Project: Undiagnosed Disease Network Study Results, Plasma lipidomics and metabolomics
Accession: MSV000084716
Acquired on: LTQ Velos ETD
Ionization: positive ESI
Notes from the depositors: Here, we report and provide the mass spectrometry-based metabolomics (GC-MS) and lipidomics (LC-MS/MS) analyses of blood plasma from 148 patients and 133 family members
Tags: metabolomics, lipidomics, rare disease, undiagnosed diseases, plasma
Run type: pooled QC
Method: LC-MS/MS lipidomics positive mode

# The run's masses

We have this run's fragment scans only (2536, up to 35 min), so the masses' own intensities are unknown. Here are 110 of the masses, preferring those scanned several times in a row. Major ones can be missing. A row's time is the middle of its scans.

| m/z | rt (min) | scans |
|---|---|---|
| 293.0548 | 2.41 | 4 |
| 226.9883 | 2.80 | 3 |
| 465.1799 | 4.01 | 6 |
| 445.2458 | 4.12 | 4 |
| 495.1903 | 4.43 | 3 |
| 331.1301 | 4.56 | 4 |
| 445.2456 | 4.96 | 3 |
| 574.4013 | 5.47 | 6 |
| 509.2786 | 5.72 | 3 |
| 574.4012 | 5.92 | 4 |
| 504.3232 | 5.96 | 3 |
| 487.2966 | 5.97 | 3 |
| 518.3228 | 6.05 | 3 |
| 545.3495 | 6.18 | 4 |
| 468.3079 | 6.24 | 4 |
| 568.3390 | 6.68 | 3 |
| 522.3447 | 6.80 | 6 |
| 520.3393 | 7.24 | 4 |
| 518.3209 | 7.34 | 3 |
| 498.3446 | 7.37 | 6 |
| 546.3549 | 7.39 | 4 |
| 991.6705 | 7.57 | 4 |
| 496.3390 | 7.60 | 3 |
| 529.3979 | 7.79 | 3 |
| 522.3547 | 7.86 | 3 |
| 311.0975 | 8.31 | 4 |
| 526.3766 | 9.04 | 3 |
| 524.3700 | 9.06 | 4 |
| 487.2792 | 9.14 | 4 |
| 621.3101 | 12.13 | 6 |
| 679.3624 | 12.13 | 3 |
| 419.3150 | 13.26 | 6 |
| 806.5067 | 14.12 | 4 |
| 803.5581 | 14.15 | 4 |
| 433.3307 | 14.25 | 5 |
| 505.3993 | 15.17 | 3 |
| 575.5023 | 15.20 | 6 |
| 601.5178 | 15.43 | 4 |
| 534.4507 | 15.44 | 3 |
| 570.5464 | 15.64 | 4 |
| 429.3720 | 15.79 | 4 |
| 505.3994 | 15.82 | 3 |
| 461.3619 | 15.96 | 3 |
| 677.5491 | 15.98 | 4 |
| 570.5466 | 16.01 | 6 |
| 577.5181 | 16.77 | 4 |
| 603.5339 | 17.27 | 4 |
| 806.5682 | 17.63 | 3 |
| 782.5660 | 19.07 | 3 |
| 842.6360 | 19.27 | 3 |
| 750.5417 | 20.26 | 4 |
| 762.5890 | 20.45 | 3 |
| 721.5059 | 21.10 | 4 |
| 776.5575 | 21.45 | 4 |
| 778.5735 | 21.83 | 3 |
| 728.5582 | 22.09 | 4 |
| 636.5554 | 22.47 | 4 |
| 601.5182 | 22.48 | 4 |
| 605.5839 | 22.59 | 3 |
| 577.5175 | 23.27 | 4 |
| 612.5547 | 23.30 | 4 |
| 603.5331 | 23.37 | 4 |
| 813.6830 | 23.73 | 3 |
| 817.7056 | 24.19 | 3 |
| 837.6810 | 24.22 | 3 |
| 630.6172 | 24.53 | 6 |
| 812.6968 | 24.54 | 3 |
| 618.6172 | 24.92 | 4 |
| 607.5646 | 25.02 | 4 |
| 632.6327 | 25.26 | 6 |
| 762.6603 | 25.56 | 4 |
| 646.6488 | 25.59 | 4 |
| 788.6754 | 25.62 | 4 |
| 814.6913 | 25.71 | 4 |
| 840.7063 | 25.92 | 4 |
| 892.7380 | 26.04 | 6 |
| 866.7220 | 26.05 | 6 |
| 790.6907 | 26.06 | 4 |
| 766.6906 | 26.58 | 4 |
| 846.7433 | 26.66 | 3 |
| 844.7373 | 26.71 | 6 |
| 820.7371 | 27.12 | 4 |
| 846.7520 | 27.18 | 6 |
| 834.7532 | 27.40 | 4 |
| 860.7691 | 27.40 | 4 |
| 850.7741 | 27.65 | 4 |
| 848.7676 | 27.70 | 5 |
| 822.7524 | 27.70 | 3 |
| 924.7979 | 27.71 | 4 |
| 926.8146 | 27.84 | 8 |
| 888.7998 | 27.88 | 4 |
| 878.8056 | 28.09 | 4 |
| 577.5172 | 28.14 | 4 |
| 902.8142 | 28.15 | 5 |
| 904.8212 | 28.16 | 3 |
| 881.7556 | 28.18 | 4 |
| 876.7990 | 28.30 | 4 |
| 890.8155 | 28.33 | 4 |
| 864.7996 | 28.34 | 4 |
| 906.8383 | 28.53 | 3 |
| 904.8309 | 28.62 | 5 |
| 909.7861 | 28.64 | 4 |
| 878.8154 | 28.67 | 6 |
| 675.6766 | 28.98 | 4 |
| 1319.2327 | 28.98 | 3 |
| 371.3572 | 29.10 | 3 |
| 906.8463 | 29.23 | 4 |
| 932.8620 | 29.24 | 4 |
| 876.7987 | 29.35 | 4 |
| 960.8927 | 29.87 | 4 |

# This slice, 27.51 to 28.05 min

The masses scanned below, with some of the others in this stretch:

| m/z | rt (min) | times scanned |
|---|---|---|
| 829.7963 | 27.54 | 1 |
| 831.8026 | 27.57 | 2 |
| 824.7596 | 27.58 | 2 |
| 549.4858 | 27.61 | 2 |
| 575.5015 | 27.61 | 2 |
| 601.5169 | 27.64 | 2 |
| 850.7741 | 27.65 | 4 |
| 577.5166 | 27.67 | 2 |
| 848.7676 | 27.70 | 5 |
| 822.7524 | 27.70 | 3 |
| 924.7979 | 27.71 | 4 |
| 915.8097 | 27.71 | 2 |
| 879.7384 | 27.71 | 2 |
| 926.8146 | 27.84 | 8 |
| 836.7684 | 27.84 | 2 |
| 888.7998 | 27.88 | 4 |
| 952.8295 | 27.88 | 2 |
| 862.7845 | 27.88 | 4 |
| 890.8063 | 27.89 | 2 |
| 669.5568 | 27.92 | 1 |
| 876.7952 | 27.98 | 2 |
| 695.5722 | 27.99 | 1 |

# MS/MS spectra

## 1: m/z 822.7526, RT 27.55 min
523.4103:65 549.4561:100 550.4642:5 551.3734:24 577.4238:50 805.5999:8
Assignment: Composition C51H100NO6+; not identified further. A better scan would help confirm this. Much of the strong signal is not assigned to this ion.

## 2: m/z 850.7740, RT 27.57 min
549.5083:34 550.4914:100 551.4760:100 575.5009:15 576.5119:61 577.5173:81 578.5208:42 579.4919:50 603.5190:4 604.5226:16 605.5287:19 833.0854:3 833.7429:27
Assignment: Composition C53H102NO6+; not identified further. The selected precursor is its M+2 isotope peak.

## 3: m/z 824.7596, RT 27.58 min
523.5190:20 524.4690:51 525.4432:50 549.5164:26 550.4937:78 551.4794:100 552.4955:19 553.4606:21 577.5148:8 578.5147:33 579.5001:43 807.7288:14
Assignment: Ion formula probably C51H100NO6+. The selected precursor is its M+2 isotope peak.

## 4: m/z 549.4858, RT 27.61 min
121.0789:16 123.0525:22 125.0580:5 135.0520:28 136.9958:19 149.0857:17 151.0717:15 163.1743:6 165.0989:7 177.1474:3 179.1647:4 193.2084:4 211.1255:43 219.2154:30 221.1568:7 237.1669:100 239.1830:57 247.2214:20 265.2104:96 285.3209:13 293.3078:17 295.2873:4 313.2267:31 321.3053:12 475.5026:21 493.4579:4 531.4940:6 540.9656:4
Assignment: Composition C35H65O4+; not identified further. A better scan would help confirm this. Much of the strong signal is not assigned to this ion.

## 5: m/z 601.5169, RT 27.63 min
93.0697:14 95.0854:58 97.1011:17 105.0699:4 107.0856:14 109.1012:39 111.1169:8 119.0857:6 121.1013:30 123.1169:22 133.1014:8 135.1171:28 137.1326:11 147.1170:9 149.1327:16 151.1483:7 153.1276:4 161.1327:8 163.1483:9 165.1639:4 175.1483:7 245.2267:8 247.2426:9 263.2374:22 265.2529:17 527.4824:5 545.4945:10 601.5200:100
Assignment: Fragment formulas: 135.1171 C10H15+, 121.1013 C9H13+, 109.1012 C8H13+, 95.0854 C7H11+. Ion C39H69O4+, likely [M+H-H2O]+ of C39H70O5; structure open. Confidence 0.85.

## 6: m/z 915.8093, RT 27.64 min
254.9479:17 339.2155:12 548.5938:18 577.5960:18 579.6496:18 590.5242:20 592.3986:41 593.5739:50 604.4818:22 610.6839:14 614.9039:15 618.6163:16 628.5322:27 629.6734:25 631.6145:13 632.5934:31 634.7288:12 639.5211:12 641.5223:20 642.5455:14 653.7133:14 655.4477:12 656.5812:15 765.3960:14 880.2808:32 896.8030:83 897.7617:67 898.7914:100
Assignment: Composition C57H107N2O6+; not identified further. This ion alone may not settle the call.

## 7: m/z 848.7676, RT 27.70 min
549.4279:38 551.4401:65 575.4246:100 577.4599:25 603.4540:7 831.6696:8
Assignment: Composition C53H102NO6+; not identified further. A better scan would help confirm this. Much of the strong signal is not assigned to this ion.

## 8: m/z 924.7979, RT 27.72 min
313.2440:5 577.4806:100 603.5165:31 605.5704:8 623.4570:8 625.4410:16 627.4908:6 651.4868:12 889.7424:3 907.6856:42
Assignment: Composition C59H106NO6+; not identified further. A better scan would help confirm this.

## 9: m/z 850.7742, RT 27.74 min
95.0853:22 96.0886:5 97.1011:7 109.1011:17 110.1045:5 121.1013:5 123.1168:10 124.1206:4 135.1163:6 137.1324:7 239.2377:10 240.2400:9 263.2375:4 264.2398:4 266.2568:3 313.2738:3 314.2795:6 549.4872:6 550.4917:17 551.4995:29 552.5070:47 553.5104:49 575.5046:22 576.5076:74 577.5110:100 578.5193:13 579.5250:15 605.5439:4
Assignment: Composition C53H102NO6+; not identified further. The selected precursor is its M+2 isotope peak.

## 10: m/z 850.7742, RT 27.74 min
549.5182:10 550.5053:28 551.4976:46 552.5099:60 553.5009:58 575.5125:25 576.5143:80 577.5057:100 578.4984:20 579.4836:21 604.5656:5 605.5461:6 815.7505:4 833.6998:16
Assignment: Composition C53H102NO6+; not identified further. The selected precursor is its M+2 isotope peak.

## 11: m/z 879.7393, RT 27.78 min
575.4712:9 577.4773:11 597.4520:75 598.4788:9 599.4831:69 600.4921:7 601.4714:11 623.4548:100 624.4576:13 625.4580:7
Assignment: Composition C55H100NaO6+; not identified further. A better scan would help confirm this. Much of the strong signal is not assigned to this ion.

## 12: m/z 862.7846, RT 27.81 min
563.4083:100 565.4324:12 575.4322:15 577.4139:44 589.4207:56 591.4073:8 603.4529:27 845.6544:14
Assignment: Ion formula probably C54H104NO6+. A better scan would help confirm this. Much of the strong signal is not assigned to this ion.

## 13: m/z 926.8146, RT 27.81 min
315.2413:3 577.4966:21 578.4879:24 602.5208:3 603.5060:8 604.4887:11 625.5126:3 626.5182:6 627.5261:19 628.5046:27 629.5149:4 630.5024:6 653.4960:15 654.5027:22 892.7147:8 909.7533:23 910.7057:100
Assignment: Composition C59H108NO6+; not identified further. Much of the strong signal is not assigned to this ion.

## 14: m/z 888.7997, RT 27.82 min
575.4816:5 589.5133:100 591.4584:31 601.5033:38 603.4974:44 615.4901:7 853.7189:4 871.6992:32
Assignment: Ion formula probably C56H106NO6+.

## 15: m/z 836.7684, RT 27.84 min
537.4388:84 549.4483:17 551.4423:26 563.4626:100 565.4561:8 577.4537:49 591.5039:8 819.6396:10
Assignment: Ion formula probably C52H102NO6+. Much of the strong signal is not assigned to this ion.

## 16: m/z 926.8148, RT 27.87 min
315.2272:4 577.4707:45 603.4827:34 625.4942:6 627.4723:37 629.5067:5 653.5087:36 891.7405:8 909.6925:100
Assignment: Composition C59H108NO6+; not identified further. A better scan would help confirm this. Much of the strong signal is not assigned to this ion.

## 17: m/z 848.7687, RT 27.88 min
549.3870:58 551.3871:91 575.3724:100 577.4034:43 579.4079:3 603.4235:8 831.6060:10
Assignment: Ion formula probably C53H102NO6+. Much of the strong signal is not assigned to this ion.

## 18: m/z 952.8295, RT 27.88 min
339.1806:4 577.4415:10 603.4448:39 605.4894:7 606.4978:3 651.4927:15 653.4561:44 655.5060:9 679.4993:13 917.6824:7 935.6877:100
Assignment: Ion formula probably C61H110NO6+. Much of the strong signal is not assigned to this ion.

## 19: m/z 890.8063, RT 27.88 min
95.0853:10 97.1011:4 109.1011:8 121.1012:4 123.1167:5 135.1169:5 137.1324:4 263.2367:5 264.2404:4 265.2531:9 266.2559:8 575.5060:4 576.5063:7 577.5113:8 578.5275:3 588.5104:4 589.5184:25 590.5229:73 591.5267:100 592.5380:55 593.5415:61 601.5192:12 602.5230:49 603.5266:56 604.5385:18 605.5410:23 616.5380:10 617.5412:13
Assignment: Ion formula probably C56H106NO6+. The selected precursor is its M+2 isotope peak.

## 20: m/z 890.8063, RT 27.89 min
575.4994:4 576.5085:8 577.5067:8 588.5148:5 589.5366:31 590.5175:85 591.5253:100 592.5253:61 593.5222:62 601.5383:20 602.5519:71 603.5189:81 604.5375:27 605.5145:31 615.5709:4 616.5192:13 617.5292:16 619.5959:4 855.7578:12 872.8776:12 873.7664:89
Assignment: Ion formula probably C56H106NO6+. The selected precursor is its M+2 isotope peak.

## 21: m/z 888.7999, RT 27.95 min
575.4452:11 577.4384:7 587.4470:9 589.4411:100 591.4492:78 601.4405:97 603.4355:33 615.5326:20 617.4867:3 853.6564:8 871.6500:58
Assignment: Ion formula probably C56H106NO6+. A better scan would help confirm this. Much of the strong signal is not assigned to this ion.

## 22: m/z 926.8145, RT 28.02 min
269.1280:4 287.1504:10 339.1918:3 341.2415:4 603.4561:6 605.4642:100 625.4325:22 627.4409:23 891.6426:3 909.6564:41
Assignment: Ion formula probably C59H108NO6+. Confidence 0.76.

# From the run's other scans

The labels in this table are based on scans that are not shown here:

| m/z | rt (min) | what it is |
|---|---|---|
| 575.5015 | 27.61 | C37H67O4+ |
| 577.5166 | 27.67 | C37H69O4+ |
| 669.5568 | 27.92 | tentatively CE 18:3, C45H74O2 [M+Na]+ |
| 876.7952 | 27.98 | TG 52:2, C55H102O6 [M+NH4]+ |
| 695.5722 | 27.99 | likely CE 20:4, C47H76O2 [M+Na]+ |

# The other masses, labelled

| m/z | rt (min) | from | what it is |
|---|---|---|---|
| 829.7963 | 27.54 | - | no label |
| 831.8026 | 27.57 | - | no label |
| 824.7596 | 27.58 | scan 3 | perhaps an isotope peak of C51H100NO6+ |
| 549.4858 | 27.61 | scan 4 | probably C35H65O4+ (the spectrum may be mixed) |
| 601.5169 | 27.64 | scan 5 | probably C39H70O5 [M+H-H2O]+ |
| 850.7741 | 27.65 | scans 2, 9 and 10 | perhaps an isotope peak of C53H102NO6+ |
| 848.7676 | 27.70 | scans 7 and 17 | probably C53H102NO6+ (the spectrum may be mixed) |
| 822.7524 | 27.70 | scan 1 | probably C51H100NO6+ (the spectrum may be mixed) |
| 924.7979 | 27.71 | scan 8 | probably C59H106NO6+ |
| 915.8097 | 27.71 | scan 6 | probably C57H107N2O6+ |
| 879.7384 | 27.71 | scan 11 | probably C55H100NaO6+ (the spectrum may be mixed) |
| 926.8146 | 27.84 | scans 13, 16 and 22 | probably C59H108NO6+ (the spectrum may be mixed) |
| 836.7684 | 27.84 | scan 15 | tentatively C52H102NO6+ (the spectrum may be mixed) |
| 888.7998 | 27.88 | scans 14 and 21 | tentatively C56H106NO6+ |
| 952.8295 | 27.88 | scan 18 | tentatively C61H110NO6+ (the spectrum may be mixed) |
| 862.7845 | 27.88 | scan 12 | tentatively C54H104NO6+ (the spectrum may be mixed) |
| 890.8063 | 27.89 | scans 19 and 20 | perhaps an isotope peak of C56H106NO6+ |